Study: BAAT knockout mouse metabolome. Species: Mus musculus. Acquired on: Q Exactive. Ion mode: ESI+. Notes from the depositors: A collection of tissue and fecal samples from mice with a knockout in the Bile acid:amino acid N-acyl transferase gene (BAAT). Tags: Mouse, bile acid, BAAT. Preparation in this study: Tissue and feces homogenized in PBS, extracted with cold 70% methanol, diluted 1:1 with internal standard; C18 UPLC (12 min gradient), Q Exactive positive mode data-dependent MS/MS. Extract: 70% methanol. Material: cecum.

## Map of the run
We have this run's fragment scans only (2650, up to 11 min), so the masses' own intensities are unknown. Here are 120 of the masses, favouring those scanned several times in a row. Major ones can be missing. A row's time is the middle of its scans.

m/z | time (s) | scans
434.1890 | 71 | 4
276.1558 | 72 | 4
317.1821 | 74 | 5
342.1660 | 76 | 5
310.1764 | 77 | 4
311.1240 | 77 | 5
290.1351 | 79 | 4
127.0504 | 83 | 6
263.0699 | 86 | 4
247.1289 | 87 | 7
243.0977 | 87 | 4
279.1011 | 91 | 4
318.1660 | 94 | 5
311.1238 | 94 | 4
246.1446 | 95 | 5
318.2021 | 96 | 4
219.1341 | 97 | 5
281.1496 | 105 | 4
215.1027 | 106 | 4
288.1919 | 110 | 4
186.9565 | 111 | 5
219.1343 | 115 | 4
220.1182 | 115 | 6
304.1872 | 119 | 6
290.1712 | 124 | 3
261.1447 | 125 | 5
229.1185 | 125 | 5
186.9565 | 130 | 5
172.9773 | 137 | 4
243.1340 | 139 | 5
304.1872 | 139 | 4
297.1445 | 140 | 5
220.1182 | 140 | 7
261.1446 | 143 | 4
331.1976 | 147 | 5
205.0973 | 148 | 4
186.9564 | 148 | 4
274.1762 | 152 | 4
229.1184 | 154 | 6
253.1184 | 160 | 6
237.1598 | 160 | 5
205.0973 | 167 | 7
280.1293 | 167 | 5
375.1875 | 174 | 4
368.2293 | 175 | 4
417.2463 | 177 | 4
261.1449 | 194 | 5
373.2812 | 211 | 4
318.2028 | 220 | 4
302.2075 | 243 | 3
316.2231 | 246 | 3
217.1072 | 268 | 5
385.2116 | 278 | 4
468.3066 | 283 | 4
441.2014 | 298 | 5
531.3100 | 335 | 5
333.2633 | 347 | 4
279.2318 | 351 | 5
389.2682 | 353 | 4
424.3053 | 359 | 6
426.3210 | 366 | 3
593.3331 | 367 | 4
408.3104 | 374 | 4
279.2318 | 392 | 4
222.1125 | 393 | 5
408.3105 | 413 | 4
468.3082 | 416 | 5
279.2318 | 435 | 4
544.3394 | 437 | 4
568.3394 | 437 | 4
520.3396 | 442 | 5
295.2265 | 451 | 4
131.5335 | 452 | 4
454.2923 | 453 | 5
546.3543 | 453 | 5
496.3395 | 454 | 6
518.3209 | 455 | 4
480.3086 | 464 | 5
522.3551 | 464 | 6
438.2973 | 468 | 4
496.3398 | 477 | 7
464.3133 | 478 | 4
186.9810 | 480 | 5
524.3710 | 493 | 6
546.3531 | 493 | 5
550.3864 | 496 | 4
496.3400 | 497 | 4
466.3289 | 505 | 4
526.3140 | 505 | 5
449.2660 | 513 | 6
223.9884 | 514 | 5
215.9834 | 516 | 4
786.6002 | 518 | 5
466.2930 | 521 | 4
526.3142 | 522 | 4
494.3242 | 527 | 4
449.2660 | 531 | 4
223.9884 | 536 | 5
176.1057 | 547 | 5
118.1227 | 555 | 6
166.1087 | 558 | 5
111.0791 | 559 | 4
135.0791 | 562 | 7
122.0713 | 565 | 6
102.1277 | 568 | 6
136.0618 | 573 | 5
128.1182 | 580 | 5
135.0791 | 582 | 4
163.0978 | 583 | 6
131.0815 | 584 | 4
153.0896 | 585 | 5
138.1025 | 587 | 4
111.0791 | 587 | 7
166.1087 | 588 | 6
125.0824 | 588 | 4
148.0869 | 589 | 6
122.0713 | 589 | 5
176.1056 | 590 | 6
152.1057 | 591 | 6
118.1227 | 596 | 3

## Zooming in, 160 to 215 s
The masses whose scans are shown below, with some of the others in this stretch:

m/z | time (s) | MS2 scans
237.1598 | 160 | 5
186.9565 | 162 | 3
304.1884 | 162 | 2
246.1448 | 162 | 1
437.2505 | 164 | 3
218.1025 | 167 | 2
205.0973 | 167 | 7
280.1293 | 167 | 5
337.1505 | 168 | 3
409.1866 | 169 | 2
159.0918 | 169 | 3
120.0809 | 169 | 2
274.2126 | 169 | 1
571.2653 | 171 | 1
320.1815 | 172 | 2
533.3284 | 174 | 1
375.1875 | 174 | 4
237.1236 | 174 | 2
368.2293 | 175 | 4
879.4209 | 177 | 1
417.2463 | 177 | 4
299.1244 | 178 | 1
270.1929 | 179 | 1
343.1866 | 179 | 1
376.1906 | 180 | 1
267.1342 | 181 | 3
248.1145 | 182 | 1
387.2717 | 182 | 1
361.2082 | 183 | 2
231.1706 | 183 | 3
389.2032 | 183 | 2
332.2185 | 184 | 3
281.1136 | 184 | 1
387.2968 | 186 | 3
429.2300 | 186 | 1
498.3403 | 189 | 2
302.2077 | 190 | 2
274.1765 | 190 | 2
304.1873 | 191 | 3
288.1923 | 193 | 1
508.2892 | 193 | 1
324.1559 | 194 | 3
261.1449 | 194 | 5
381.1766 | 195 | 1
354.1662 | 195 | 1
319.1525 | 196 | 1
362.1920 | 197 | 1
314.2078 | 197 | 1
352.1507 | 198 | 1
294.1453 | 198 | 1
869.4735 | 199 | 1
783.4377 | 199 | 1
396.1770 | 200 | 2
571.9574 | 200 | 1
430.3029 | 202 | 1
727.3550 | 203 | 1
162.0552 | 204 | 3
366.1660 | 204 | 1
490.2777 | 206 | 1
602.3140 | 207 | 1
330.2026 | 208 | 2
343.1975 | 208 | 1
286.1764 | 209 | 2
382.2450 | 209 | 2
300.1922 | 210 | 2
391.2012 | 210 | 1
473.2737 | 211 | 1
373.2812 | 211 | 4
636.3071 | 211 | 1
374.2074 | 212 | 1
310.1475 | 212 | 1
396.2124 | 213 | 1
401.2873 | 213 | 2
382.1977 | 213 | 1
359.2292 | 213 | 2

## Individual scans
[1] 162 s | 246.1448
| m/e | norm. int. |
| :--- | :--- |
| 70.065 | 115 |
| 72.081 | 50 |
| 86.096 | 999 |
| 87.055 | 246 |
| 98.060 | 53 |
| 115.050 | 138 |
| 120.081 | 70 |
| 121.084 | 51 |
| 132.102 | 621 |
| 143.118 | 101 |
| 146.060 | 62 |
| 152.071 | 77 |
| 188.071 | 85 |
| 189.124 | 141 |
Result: Tentatively Gly-Gly-Leu, CC(C)CC(NC(=O)CNC(=O)CN)C(=O)O or a related isomer (C10H19N3O4, [M+H]+). Confidence 0.61. Likely class: Carboxylic acids and derivatives.
Assigned peaks: 70.065: C4H8N+; 72.081: C4H10N+; 86.096: C5H12N+; 87.055: C3H7N2O+; 98.060: C5H8NO+; 115.050: C4H7N2O2+; 120.081: C8H10N+; 132.102: C6H14NO2+; 143.118: C7H15N2O+; 146.060: C9H8NO+; 152.071: C8H10NO2+; 189.124: C8H17N2O3+ (loss of C2H3NO)

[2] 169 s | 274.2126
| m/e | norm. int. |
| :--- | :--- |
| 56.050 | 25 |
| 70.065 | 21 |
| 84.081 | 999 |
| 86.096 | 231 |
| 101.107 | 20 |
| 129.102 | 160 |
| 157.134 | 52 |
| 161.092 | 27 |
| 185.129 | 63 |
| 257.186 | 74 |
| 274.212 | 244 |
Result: Tentatively 6-amino-2-[[(2S)-2-aminoheptanoyl]amino]hexanoic acid, CCCCCC(N)C(=O)NC(CCCCN)C(=O)O or a related isomer (C13H27N3O3, [M+H]+). Confidence 0.51.
Assigned peaks: 84.081: C5H10N+; 86.096: C5H12N+; 129.102: C6H13N2O+; 157.134: C8H17N2O+; 185.129: C9H17N2O2+ (loss of C4H11NO); 257.186: C13H25N2O3+ (loss of NH3); 274.212: precursor

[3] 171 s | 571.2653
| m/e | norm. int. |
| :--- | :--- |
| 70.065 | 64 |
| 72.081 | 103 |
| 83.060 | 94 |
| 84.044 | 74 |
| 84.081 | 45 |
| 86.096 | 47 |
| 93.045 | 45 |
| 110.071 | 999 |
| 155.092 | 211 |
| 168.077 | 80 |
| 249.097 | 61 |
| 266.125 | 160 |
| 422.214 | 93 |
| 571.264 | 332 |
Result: Tentatively CSCCC(NC(=O)C(NC(=O)CNC(=O)C(CCC(N)=O)NC(=O)C(N)Cc1cnc[nH]1)C(C)C)C(=O)O or a related isomer (C23H38N8O7S, [M+H]+). Confidence 0.62. Likely class: Polypeptides.
Assigned peaks: 70.065: C4H8N+; 72.081: C4H10N+; 83.060: C4H7N2+; 84.044: C4H6NO+; 84.081: C5H10N+; 86.096: C5H12N+; 93.045: C5H5N2+; 110.071: C5H8N3+; 155.092: C6H11N4O+; 168.077: C7H10N3O2+; 266.125: C11H16N5O3+; 571.264: precursor

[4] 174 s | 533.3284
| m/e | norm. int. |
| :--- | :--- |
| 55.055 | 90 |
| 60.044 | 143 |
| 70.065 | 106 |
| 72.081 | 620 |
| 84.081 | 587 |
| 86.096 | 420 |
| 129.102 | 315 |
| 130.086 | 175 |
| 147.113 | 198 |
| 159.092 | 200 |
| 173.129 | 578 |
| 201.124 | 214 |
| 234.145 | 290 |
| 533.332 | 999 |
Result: C23H45N6O8+; most likely C23H44N6O8 as [M+H]+. No structure assigned. A better scan would help confirm this. Confidence 0.89.
Assigned peaks: 55.055: C4H7+; 60.044: C2H6NO+; 70.065: C4H8N+; 72.081: C4H10N+; 84.081: C5H10N+; 86.096: C5H12N+; 129.102: C6H13N2O+; 130.086: C6H12NO2+; 147.113: C6H15N2O2+; 159.092: C10H11N2+; 173.129: C8H17N2O2+; 201.124: C9H17N2O3+; 234.145: C9H20N3O4+; 533.332: precursor

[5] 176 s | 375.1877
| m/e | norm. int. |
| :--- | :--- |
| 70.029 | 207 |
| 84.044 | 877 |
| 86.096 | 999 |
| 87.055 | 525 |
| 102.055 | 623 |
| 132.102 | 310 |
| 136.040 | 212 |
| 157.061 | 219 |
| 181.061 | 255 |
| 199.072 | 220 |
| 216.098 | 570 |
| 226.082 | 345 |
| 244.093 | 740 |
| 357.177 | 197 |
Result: Tentatively Asn-Glu-Ile, CCC(C)C(NC(=O)C(CCC(=O)O)NC(=O)C(N)CC(N)=O)C(=O)O or a related isomer (C15H26N4O7, [M+H]+). Confidence 0.52.
Assigned peaks: 70.029: C3H4NO+; 84.044: C4H6NO+; 86.096: C5H12N+; 87.055: C3H7N2O+; 102.055: C4H8NO2+; 132.102: C6H14NO2+; 136.040: C7H6NO2+; 157.061: C6H9N2O3+; 181.061: C8H9N2O3+; 199.072: C8H11N2O4+; 216.098: C8H14N3O4+; 226.082: C9H12N3O4+; 244.093: C9H14N3O5+; 357.177: C15H25N4O6+ (loss of H2O)
Structure candidates for C15H26N4O7 [M+H]+, most likely first: Asn-Glu-Ile, CCC(C)C(NC(=O)C(CCC(=O)O)NC(=O)C(N)CC(N)=O)C(=O)O: 0.34; Asn-Glu-Leu, CC(C)CC(NC(=O)C(CCC(=O)O)NC(=O)C(N)CC(N)=O)C(=O)O: 0.03; not listed: 0.63

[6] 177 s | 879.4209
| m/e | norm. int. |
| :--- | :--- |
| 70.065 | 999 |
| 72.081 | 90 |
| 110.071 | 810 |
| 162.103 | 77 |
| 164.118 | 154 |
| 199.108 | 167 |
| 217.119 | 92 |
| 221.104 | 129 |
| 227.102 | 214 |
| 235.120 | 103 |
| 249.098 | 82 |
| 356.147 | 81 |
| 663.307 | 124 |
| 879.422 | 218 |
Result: C38H59N10O14+; most likely C38H58N10O14 as [M+H]+. No structure assigned. Confidence 0.83.
Assigned peaks: 70.065: C4H8N+; 72.081: C4H10N+; 110.071: C5H8N3+; 162.103: C9H12N3+; 164.118: C9H14N3+; 199.108: C9H15N2O3+; 217.119: C10H13N6+; 221.104: C10H13N4O2+; 227.102: C10H15N2O4+; 235.120: C11H15N4O2+; 249.098: C11H13N4O3+; 356.147: C16H18N7O3+; 879.422: precursor
Structure candidates for C38H58N10O14 [M+H]+, most likely first: CC(NC(=O)C(N)C(C)C)C(=O)N1CCCC1C(=O)NC(CCC(=O)O)C(=O)NC(CCC(=O)O)C(=O)NC(Cc1cnc[nH]1)C(=O)N1CCCC1C(=O)NC(C(=O)O)C(C)O: 0.22; not listed: 0.78

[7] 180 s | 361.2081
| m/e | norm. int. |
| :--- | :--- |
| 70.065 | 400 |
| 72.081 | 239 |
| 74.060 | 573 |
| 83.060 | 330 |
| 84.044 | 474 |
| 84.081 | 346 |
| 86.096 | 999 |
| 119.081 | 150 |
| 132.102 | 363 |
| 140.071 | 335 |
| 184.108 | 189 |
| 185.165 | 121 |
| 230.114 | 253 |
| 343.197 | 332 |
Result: Tentatively Gln-Thr-Leu, CC(C)CC(NC(=O)C(NC(=O)C(N)CCC(N)=O)C(C)O)C(=O)O or a related isomer (C15H28N4O6, [M+H]+). Confidence 0.51.
Assigned peaks: 70.065: C4H8N+; 72.081: C4H10N+; 74.060: C3H8NO+; 83.060: C4H7N2+; 84.044: C4H6NO+; 84.081: C5H10N+; 86.096: C5H12N+; 119.081: C4H11N2O2+; 132.102: C6H14NO2+; 140.071: C7H10NO2+; 184.108: C8H14N3O2+; 185.165: C10H21N2O+; 230.114: C9H16N3O4+; 343.197: C15H27N4O5+ (loss of H2O)
Structure candidates for C15H28N4O6 [M+H]+, most likely first: Gln-Thr-Leu, CC(C)CC(NC(=O)C(NC(=O)C(N)CCC(N)=O)C(C)O)C(=O)O: 0.30; Gln-Thr-Ile, CCC(C)C(NC(=O)C(NC(=O)C(N)CCC(N)=O)C(C)O)C(=O)O: 0.11; not listed: 0.59

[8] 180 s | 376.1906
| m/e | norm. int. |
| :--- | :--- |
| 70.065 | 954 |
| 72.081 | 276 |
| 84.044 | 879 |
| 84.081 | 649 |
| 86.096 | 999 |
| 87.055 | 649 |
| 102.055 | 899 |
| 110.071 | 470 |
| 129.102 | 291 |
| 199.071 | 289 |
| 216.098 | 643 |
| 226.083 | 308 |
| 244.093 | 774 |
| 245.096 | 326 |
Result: C15H27N4O7+; most likely C15H26N4O7 as [M+H]+. No structure assigned. The selected precursor is its M+1 isotope peak. Confidence 0.83.

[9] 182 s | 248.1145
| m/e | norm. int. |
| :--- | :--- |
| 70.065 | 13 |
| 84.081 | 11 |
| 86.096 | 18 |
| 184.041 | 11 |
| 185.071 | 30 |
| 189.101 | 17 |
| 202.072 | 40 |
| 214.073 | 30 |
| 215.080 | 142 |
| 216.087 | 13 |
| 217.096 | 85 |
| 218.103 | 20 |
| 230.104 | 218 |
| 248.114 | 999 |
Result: C11H14N5O2+; most likely C11H13N5O2 as [M+H]+. No structure assigned. Confidence 0.76.
Assigned peaks: 70.065: C4H8N+; 84.081: C5H10N+; 202.072: C9H8N5O+ (loss of C2H6O); 214.073: C10H8N5O+; 215.080: C10H9N5O+•; 216.087: C10H10N5O+ (loss of CH4O); 217.096: C10H11N5O+•; 218.103: C10H12N5O+ (loss of CH2O); 230.104: C11H12N5O+ (loss of H2O); 248.114: precursor
Structure candidates for C11H13N5O2 [M+H]+, most likely first: CC(CO)c1cn2c3nc[nH]c3c(=O)n(C)c2n1 (in silico): 0.17; not listed: 0.83

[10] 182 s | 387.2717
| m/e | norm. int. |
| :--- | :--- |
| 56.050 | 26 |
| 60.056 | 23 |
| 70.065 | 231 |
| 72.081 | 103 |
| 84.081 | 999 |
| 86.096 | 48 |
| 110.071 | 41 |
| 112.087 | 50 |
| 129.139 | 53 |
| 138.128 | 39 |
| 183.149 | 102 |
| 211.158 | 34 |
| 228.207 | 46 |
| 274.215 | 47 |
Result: Tentative composition C17H35N6O4+. Confidence 0.59.
Assigned peaks: 70.065: C4H8N+; 72.081: C4H10N+; 84.081: C5H10N+; 86.096: C5H12N+; 110.071: C5H8N3+; 112.087: C5H10N3+; 129.139: C7H17N2+; 183.149: C10H19N2O+; 228.207: C12H26N3O+

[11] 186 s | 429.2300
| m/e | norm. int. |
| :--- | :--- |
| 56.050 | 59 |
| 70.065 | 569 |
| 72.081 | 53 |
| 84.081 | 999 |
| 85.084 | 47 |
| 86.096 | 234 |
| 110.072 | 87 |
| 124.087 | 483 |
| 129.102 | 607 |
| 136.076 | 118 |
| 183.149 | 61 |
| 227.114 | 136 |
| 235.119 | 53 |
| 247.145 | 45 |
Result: Small ions: 136.076 C8H10NO+, 129.102 C6H13N2O+, 124.087 C6H10N3+, 110.072 C5H8N3+, 86.096 C5H12N+, 84.081 C5H10N+, 72.081 C4H10N+, 70.065 C4H8N+, 56.050 C3H6N+. Commonly read as 86.096 (leucine or isoleucine immonium), 84.081 (lysine or pipecolate immonium), 70.065 (proline immonium), though other structures fit. No confident formula. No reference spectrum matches.

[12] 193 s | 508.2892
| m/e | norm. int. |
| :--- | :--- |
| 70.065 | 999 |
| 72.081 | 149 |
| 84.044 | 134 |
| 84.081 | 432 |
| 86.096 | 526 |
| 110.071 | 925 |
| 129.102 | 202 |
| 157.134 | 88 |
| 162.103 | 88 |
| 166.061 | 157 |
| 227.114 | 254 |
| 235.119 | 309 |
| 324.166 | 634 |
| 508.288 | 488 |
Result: C23H38N7O6+; most likely C23H37N7O6 as [M+H]+. No structure assigned. Confidence 0.85.
Assigned peaks: 70.065: C4H8N+; 72.081: C4H10N+; 84.044: C4H6NO+; 84.081: C5H10N+; 86.096: C5H12N+; 110.071: C5H8N3+; 129.102: C6H13N2O+; 157.134: C8H17N2O+; 162.103: C9H12N3+; 166.061: C7H8N3O2+; 227.114: C9H15N4O3+; 235.119: C11H15N4O2+; 324.166: C14H22N5O4+; 508.288: precursor

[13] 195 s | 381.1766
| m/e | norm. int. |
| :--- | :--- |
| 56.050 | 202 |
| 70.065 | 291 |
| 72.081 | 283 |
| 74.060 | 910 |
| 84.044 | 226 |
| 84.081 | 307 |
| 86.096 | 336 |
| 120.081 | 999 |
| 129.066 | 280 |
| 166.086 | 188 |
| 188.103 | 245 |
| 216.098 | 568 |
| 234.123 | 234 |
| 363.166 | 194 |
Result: [M+H]+ of C17H24N4O6; probably Asn-Thr-Phe, CC(O)C(NC(=O)C(N)CC(N)=O)C(=O)NC(Cc1ccccc1)C(=O)O or a near isomer. Confidence 0.71.
Assigned peaks: 56.050: C3H6N+; 70.065: C4H8N+; 72.081: C4H10N+; 74.060: C3H8NO+; 84.044: C4H6NO+; 84.081: C5H10N+; 86.096: C5H12N+; 120.081: C8H10N+; 129.066: C5H9N2O2+; 166.086: C9H12NO2+; 188.103: C7H14N3O3+; 216.098: C8H14N3O4+; 234.123: C12H16N3O2+; 363.166: C17H23N4O5+ (loss of H2O)

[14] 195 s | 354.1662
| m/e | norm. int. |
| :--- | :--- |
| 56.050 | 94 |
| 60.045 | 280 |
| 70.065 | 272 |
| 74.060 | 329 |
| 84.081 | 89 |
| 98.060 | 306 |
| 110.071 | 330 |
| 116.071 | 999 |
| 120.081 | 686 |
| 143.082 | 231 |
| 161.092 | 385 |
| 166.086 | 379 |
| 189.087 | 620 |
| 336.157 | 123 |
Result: [M+H]+ of C16H23N3O6; probably Ser-Thr-Phe, CC(O)C(NC(=O)C(N)CO)C(=O)NC(Cc1ccccc1)C(=O)O or a near isomer. Confidence 0.73.
Assigned peaks: 56.050: C3H6N+; 60.045: C2H6NO+; 70.065: C4H8N+; 74.060: C3H8NO+; 84.081: C5H10N+; 98.060: C5H8NO+; 110.071: C5H8N3+; 116.071: C5H10NO2+; 120.081: C8H10N+; 143.082: C6H11N2O2+; 161.092: C6H13N2O3+; 166.086: C9H12NO2+; 189.087: C7H13N2O4+; 336.157: C16H22N3O5+ (loss of H2O)

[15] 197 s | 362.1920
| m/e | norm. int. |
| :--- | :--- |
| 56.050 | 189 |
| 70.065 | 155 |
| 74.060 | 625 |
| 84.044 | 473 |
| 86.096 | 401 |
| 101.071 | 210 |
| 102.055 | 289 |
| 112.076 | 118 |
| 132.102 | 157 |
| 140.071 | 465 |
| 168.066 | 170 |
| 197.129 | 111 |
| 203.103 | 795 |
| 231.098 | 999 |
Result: C15H28N3O7+; most likely C15H27N3O7 as [M+H]+. No structure assigned. Confidence 1.00.
Assigned peaks: 56.050: C3H6N+; 70.065: C4H8N+; 74.060: C3H8NO+; 84.044: C4H6NO+; 86.096: C5H12N+; 101.071: C4H9N2O+; 102.055: C4H8NO2+; 112.076: C6H10NO+; 132.102: C6H14NO2+; 140.071: C7H10NO2+; 168.066: C8H10NO3+; 197.129: C10H17N2O2+; 203.103: C8H15N2O4+; 231.098: C9H15N2O5+
Structure candidates for C15H27N3O7 [M+H]+, most likely first: Thr-Glu-Leu, CC(C)CC(NC(=O)C(CCC(=O)O)NC(=O)C(N)C(C)O)C(=O)O: 0.25; Thr-Glu-Ile, CCC(C)C(NC(=O)C(CCC(=O)O)NC(=O)C(N)C(C)O)C(=O)O: 0.09; not listed: 0.66

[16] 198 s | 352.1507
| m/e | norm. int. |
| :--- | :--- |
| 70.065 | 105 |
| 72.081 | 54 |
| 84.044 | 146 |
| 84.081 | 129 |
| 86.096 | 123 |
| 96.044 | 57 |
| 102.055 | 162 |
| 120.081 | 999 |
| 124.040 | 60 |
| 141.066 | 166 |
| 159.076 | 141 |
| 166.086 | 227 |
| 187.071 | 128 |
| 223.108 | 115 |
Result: Tentatively Ala-Asp-Phe, CC(N)C(=O)NC(CC(=O)O)C(=O)NC(Cc1ccccc1)C(=O)O or a related isomer (C16H21N3O6, [M+H]+). Confidence 0.64.
Assigned peaks: 70.065: C4H8N+; 72.081: C4H10N+; 84.044: C4H6NO+; 84.081: C5H10N+; 86.096: C5H12N+; 96.044: C5H6NO+; 102.055: C4H8NO2+; 120.081: C8H10N+; 124.040: C6H6NO2+; 141.066: C6H9N2O2+; 159.076: C6H11N2O3+; 166.086: C9H12NO2+; 187.071: C7H11N2O4+; 223.108: C11H15N2O3+

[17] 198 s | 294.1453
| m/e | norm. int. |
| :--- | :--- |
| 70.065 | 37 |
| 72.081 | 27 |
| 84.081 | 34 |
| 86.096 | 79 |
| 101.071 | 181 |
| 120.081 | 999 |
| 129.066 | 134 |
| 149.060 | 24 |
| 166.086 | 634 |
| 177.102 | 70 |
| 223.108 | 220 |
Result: [M+H]+ of C14H19N3O4; probably Ala-Gly-Phe, CC(N)C(=O)NCC(=O)NC(Cc1ccccc1)C(=O)O or a near isomer. Confidence 0.75.
Assigned peaks: 86.096: C5H12N+; 101.071: C4H9N2O+; 120.081: C8H10N+; 129.066: C5H9N2O2+; 166.086: C9H12NO2+; 177.102: C10H13N2O+; 223.108: C11H15N2O3+ (loss of C3H5NO)

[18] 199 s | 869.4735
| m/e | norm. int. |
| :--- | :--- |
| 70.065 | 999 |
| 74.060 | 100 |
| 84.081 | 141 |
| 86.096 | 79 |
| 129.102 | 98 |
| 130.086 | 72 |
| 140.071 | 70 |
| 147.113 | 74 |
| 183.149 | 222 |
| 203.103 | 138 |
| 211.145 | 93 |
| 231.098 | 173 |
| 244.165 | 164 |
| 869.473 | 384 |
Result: Tentatively CC(C)CC(NC(=O)C1CCCN1C(=O)C(C)NC(=O)C(CCC(=O)O)NC(=O)C(N)C(C)O)C(=O)NC(CC(N)=O)C(=O)N1CCCC1C(=O)NC(CCCCN)C(=O)O or a related isomer (C38H64N10O13, [M+H]+). Confidence 0.50.
Assigned peaks: 70.065: C4H8N+; 74.060: C3H8NO+; 84.081: C5H10N+; 86.096: C5H12N+; 129.102: C6H13N2O+; 130.086: C6H12NO2+; 140.071: C7H10NO2+; 147.113: C6H15N2O2+; 183.149: C10H19N2O+; 203.103: C8H15N2O4+; 211.145: C11H19N2O2+; 231.098: C9H15N2O5+; 244.165: C11H22N3O3+; 869.473: precursor
Structure candidates for C38H64N10O13 [M+H]+, most likely first: CC(C)CC(NC(=O)C1CCCN1C(=O)C(C)NC(=O)C(CCC(=O)O)NC(=O)C(N)C(C)O)C(=O)NC(CC(N)=O)C(=O)N1CCCC1C(=O)NC(CCCCN)C(=O)O: 0.35; CCC(C)C(NC(=O)C1CCCN1C(=O)C(C)NC(=O)C(CCC(=O)O)NC(=O)C(N)C(C)O)C(=O)NC(CC(N)=O)C(=O)N1CCCC1C(=O)NC(CCCCN)C(=O)O (in silico): 0.03; not listed: 0.62

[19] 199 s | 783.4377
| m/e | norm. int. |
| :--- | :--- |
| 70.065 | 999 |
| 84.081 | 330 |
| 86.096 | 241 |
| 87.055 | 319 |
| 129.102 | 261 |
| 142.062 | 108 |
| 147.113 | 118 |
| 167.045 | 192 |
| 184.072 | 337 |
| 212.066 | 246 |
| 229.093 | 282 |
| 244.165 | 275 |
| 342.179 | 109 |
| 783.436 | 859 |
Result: Small ions: 147.113 C6H15N2O2+, 129.102 C6H13N2O+, 87.055 C3H7N2O+, 86.096 C5H12N+, 84.081 C5H10N+, 70.065 C4H8N+. Commonly read as 84.081 (lysine or pipecolate immonium), 70.065 (proline immonium), though other structures fit. No confident formula. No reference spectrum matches.

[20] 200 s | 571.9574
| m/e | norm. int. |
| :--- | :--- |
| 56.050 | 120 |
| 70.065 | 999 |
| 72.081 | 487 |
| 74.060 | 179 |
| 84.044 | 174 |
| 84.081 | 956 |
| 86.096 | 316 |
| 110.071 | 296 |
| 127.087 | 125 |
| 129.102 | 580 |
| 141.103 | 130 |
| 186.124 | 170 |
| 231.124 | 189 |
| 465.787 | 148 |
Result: Small ions: 141.103 C7H13N2O+, 129.102 C6H13N2O+, 127.087 C6H11N2O+, 110.071 C5H8N3+, 86.096 C5H12N+, 84.081 C5H10N+, 84.044 C4H6NO+, 74.060 C3H8NO+, 72.081 C4H10N+, 70.065 C4H8N+, 56.050 C3H6N+. Commonly read as 110.071 (histidine immonium), 86.096 (leucine or isoleucine immonium), 84.081 (lysine or pipecolate immonium), though other structures fit. No confident formula. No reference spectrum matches.

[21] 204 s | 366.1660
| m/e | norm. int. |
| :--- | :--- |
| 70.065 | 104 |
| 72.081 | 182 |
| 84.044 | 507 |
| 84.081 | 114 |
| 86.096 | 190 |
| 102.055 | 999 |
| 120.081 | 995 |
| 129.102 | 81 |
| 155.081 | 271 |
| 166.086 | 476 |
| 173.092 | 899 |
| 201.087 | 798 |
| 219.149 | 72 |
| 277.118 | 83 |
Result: Tentatively Glu-Ala-Phe, CC(NC(=O)C(N)CCC(=O)O)C(=O)NC(Cc1ccccc1)C(=O)O or a related isomer (C17H23N3O6, [M+H]+). Confidence 0.53.
Assigned peaks: 70.065: C4H8N+; 72.081: C4H10N+; 84.044: C4H6NO+; 84.081: C5H10N+; 86.096: C5H12N+; 102.055: C4H8NO2+; 120.081: C8H10N+; 129.102: C6H13N2O+; 155.081: C7H11N2O2+; 166.086: C9H12NO2+; 173.092: C7H13N2O3+; 201.087: C8H13N2O4+; 219.149: C13H19N2O+; 277.118: C14H17N2O4+ (loss of C3H7NO2)
Structure candidates for C17H23N3O6 [M+H]+, most likely first: Glu-Ala-Phe, CC(NC(=O)C(N)CCC(=O)O)C(=O)NC(Cc1ccccc1)C(=O)O: 0.19; Ala-Glu-Phe, CC(N)C(=O)NC(CCC(=O)O)C(=O)NC(Cc1ccccc1)C(=O)O: 0.09; not listed: 0.72

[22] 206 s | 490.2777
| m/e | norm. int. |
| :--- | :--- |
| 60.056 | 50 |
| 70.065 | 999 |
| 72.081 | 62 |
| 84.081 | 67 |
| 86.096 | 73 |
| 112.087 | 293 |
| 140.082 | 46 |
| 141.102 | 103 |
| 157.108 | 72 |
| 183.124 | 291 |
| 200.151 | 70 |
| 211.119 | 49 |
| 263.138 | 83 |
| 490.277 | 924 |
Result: Small ions: 157.108 C6H13N4O+, 141.102 C7H13N2O+, 112.087 C5H10N3+, 86.096 C5H12N+, 84.081 C5H10N+, 72.081 C4H10N+, 70.065 C4H8N+. Commonly read as 70.065 (proline immonium), though other structures fit. Tentative formulas, best first: C23H36N7O5+ 0.11. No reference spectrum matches.

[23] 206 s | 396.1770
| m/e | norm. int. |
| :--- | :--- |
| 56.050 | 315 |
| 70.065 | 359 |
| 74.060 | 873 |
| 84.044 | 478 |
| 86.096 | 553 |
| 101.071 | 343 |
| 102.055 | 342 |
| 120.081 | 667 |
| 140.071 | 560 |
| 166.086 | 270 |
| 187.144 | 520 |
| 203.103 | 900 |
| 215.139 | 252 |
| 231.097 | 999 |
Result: Tentatively Thr-Glu-Phe, CC(O)C(N)C(=O)NC(CCC(=O)O)C(=O)NC(Cc1ccccc1)C(=O)O or a related isomer (C18H25N3O7, [M+H]+). Confidence 0.66.
Assigned peaks: 56.050: C3H6N+; 70.065: C4H8N+; 74.060: C3H8NO+; 84.044: C4H6NO+; 86.096: C5H12N+; 101.071: C4H9N2O+; 102.055: C4H8NO2+; 120.081: C8H10N+; 140.071: C7H10NO2+; 166.086: C9H12NO2+; 187.144: C9H19N2O2+; 203.103: C8H15N2O4+; 215.139: C10H19N2O3+; 231.097: C9H15N2O5+

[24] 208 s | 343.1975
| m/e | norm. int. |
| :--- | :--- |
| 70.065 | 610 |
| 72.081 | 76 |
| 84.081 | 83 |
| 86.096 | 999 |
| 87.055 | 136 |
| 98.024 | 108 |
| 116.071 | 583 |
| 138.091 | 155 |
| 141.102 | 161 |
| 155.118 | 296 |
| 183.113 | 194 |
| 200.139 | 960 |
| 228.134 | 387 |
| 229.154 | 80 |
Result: C15H27N4O5+; most likely C15H26N4O5 as [M+H]+. No structure assigned. Confidence 0.99.
Assigned peaks: 70.065: C4H8N+; 72.081: C4H10N+; 84.081: C5H10N+; 86.096: C5H12N+; 87.055: C3H7N2O+; 98.024: C4H4NO2+; 116.071: C5H10NO2+; 138.091: C8H12NO+; 141.102: C7H13N2O+; 155.118: C8H15N2O+; 183.113: C9H15N2O2+; 200.139: C9H18N3O2+; 228.134: C10H18N3O3+; 229.154: C11H21N2O3+
Structure candidates for C15H26N4O5 [M+H]+, most likely first: Asn-Ile-Pro, CCC(C)C(NC(=O)C(N)CC(N)=O)C(=O)N1CCCC1C(=O)O: 0.27; Asn-Leu-Pro, CC(C)CC(NC(=O)C(N)CC(N)=O)C(=O)N1CCCC1C(=O)O: 0.09; not listed: 0.64

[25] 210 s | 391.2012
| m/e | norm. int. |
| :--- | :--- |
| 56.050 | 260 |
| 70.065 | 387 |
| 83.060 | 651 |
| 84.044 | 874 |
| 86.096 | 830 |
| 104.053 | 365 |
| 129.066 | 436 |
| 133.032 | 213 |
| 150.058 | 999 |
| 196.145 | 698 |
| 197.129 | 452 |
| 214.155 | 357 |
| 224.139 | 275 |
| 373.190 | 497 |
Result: Tentatively Gln-Leu-Met, CSCCC(NC(=O)C(CC(C)C)NC(=O)C(N)CCC(N)=O)C(=O)O or a related isomer (C16H30N4O5S, [M+H]+). Confidence 0.52. Likely class: Polypeptides.
Assigned peaks: 56.050: C3H6N+; 70.065: C4H8N+; 83.060: C4H7N2+; 84.044: C4H6NO+; 86.096: C5H12N+; 104.053: C4H10NS+; 129.066: C5H9N2O2+; 133.032: C5H9O2S+; 150.058: C5H12NO2S+; 196.145: C10H18N3O+; 197.129: C10H17N2O2+; 214.155: C10H20N3O2+; 224.139: C11H18N3O2+; 373.190: C16H29N4O4S+ (loss of H2O)
Structure candidates for C16H30N4O5S [M+H]+, most likely first: Gln-Leu-Met, CSCCC(NC(=O)C(CC(C)C)NC(=O)C(N)CCC(N)=O)C(=O)O: 0.18; Gln-Ile-Met, CCC(C)C(NC(=O)C(N)CCC(N)=O)C(=O)NC(CCSC)C(=O)O: 0.14; not listed: 0.68

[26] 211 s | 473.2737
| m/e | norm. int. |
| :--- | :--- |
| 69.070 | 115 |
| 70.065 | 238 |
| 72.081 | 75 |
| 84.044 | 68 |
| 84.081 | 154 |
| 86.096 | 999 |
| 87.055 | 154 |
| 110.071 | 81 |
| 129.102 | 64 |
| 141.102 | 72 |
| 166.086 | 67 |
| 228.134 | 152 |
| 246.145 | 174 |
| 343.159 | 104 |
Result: Tentatively CCC(C)C(NC(=O)C(CC(C)C)NC(=O)C(N)CC(N)=O)C(=O)NC(CC(N)=O)C(=O)O or a related isomer (C20H36N6O7, [M+H]+). Confidence 0.51. Likely class: Polypeptides.
Assigned peaks: 69.070: C5H9+; 70.065: C4H8N+; 72.081: C4H10N+; 84.044: C4H6NO+; 84.081: C5H10N+; 86.096: C5H12N+; 87.055: C3H7N2O+; 110.071: C5H8N3+; 129.102: C6H13N2O+; 141.102: C7H13N2O+; 166.086: C9H12NO2+; 228.134: C10H18N3O3+; 246.145: C10H20N3O4+

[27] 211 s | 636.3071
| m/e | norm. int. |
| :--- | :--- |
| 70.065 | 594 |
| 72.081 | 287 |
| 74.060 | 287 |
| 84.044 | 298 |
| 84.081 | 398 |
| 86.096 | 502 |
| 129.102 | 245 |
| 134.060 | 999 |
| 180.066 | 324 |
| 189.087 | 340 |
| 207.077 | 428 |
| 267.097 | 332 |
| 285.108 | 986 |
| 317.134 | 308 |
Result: Small ions: 129.102 C6H13N2O+, 86.096 C5H12N+, 84.081 C5H10N+, 84.044 C4H6NO+, 74.060 C3H8NO+, 72.081 C4H10N+, 70.065 C4H8N+. Commonly read as 86.096 (leucine or isoleucine immonium), 84.081 (lysine or pipecolate immonium), 84.044 (glutamate or glutamine fragment), though other structures fit. Tentative formulas, best first: C38H42N3O6+ 0.15. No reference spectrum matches.

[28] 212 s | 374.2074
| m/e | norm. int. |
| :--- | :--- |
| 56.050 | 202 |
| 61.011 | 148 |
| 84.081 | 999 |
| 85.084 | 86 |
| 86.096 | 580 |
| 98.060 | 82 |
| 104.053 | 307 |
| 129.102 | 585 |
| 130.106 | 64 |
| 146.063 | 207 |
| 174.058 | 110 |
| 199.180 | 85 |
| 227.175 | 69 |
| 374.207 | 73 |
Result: Small ions: 129.102 C6H13N2O+, 98.060 C5H8NO+, 86.096 C5H12N+, 84.081 C5H10N+, 56.050 C3H6N+. Commonly read as 86.096 (leucine or isoleucine immonium), 84.081 (lysine or pipecolate immonium), though other structures fit. Tentative formulas, best first: C20H28N3O4+ 0.16. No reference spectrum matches.

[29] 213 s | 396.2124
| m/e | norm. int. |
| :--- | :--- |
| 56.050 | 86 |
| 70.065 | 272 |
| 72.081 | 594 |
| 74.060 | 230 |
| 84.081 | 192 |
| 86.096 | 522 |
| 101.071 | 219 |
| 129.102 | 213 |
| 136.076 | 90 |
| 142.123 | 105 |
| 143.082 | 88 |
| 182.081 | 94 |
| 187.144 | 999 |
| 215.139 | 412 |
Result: C19H30N3O6+; most likely C19H29N3O6 as [M+H]+. No structure assigned. Confidence 0.95. Likely class: Polypeptides.
Assigned peaks: 56.050: C3H6N+; 70.065: C4H8N+; 72.081: C4H10N+; 74.060: C3H8NO+; 84.081: C5H10N+; 86.096: C5H12N+; 101.071: C4H9N2O+; 129.102: C6H13N2O+; 136.076: C8H10NO+; 142.123: C8H16NO+; 143.082: C6H11N2O2+; 182.081: C9H12NO3+; 187.144: C9H19N2O2+; 215.139: C10H19N2O3+
Structure candidates for C19H29N3O6 [M+H]+, most likely first: Leu-Thr-Tyr, CC(C)CC(N)C(=O)NC(C(=O)NC(Cc1ccc(O)cc1)C(=O)O)C(C)O: 0.08; Thr-Leu-Tyr, CC(C)CC(NC(=O)C(N)C(C)O)C(=O)NC(Cc1ccc(O)cc1)C(=O)O: 0.03; not listed: 0.89

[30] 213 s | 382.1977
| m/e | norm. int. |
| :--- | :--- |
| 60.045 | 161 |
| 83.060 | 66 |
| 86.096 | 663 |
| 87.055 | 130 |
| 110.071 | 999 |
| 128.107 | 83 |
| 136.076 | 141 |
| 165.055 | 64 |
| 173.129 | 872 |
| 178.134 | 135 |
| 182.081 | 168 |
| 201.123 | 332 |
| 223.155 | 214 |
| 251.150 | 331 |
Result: C18H28N3O6+; most likely C18H27N3O6 as [M+H]+. No structure assigned. Confidence 1.00.
Assigned peaks: 60.045: C2H6NO+; 83.060: C4H7N2+; 86.096: C5H12N+; 87.055: C3H7N2O+; 110.071: C5H8N3+; 128.107: C7H14NO+; 136.076: C8H10NO+; 165.055: C9H9O3+; 173.129: C8H17N2O2+; 178.134: C10H16N3+; 182.081: C9H12NO3+; 201.123: C9H17N2O3+
Structure candidates for C18H27N3O6 [M+H]+, most likely first: Ser-Ile-Tyr, CCC(C)C(NC(=O)C(N)CO)C(=O)NC(Cc1ccc(O)cc1)C(=O)O: 0.06; Ser-Leu-Tyr, CC(C)CC(NC(=O)C(N)CO)C(=O)NC(Cc1ccc(O)cc1)C(=O)O: 0.06; not listed: 0.88

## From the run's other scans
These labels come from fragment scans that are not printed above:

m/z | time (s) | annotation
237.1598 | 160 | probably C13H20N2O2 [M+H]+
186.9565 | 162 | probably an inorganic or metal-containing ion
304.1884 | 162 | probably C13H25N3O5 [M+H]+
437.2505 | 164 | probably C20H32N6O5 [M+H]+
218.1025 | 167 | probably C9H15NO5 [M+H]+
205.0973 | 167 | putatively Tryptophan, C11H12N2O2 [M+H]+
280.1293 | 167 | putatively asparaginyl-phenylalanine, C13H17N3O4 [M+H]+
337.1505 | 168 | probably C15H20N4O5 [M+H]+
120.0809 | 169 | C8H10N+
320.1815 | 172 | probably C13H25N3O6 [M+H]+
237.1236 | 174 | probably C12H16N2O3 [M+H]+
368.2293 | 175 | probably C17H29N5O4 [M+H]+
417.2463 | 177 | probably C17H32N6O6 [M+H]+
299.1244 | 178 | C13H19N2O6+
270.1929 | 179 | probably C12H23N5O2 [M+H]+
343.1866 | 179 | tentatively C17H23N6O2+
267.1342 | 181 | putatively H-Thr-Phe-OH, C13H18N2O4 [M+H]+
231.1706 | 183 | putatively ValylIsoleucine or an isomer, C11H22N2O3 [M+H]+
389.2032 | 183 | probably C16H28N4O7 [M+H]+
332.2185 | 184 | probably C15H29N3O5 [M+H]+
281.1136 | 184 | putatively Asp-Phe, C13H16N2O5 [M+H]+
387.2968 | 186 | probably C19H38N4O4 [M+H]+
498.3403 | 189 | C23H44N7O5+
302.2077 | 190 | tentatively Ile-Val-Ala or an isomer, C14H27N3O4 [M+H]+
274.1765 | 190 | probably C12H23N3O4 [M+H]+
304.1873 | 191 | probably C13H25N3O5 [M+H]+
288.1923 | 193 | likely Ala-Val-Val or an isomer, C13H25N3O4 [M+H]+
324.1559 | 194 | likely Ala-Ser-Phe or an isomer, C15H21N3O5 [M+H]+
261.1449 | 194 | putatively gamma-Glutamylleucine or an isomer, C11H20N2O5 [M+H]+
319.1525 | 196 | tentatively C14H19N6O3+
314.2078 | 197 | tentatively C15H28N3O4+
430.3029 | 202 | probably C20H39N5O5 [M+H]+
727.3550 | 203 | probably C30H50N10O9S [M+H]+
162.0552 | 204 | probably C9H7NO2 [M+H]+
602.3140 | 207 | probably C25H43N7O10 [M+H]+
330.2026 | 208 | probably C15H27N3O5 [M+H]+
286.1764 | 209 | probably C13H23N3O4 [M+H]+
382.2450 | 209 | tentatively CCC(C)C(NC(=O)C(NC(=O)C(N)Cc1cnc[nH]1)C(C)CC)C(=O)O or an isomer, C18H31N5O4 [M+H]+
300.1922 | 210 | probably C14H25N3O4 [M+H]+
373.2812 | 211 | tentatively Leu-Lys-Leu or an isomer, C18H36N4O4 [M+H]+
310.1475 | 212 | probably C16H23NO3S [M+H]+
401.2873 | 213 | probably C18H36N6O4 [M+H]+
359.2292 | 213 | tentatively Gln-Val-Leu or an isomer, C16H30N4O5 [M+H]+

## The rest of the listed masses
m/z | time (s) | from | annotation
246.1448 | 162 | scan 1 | tentatively Gly-Gly-Leu or an isomer, C10H19N3O4 [M+H]+
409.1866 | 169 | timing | probably [2M+H]+ of the molecule that gives 205.0973 (putatively Tryptophan)
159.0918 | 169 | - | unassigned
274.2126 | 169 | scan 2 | tentatively 6-amino-2-[[(2S)-2-aminoheptanoyl]amino]hexanoic acid or an isomer, C13H27N3O3 [M+H]+
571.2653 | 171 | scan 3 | tentatively CSCCC(NC(=O)C(NC(=O)CNC(=O)C(CCC(N)=O)NC(=O)C(N)Cc1cnc[nH]1)C(C)C)C(=O)O or an isomer, C23H38N8O7S [M+H]+
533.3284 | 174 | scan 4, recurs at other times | probably C23H44N6O8 [M+H]+ (perhaps background, or a peak's tail)
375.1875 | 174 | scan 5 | tentatively Asn-Glu-Ile or an isomer, C15H26N4O7 [M+H]+
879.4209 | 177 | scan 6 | probably C38H58N10O14 [M+H]+
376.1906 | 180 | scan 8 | perhaps an isotope peak of C15H27N4O7+
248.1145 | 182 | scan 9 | probably C11H13N5O2 [M+H]+
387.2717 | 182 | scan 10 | tentatively C17H35N6O4+
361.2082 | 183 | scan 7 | tentatively Gln-Thr-Leu or an isomer, C15H28N4O6 [M+H]+
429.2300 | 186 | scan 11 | unassigned
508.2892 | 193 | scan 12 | probably C23H37N7O6 [M+H]+
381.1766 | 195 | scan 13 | likely Asn-Thr-Phe or an isomer, C17H24N4O6 [M+H]+
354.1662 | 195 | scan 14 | likely Ser-Thr-Phe or an isomer, C16H23N3O6 [M+H]+
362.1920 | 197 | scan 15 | probably C15H27N3O7 [M+H]+
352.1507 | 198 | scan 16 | tentatively Ala-Asp-Phe or an isomer, C16H21N3O6 [M+H]+
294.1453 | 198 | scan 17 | likely Ala-Gly-Phe or an isomer, C14H19N3O4 [M+H]+
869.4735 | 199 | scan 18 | tentatively CC(C)CC(NC(=O)C1CCCN1C(=O)C(C)NC(=O)C(CCC(=O)O)NC(=O)C(N)C(C)O)C(=O)NC(CC(N)=O)C(=O)N1CCCC1C(=O)NC(CCCCN)C(=O)O or an isomer, C38H64N10O13 [M+H]+
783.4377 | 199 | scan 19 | unassigned
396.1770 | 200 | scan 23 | tentatively Thr-Glu-Phe or an isomer, C18H25N3O7 [M+H]+
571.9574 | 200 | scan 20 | unassigned
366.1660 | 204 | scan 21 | tentatively Glu-Ala-Phe or an isomer, C17H23N3O6 [M+H]+
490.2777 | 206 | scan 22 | unassigned
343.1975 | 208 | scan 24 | probably C15H26N4O5 [M+H]+
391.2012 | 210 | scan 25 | tentatively Gln-Leu-Met or an isomer, C16H30N4O5S [M+H]+
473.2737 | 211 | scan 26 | tentatively CCC(C)C(NC(=O)C(CC(C)C)NC(=O)C(N)CC(N)=O)C(=O)NC(CC(N)=O)C(=O)O or an isomer, C20H36N6O7 [M+H]+
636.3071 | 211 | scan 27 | unassigned
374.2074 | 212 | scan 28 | unassigned
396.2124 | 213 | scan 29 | probably C19H29N3O6 [M+H]+
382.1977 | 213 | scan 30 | probably C18H27N3O6 [M+H]+

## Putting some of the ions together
- At 167 s, 2 masses probably come from one molecule, putatively Tryptophan (C11H12N2O2): 205.0973 [M+H]+ and 409.1866 [2M+H]+.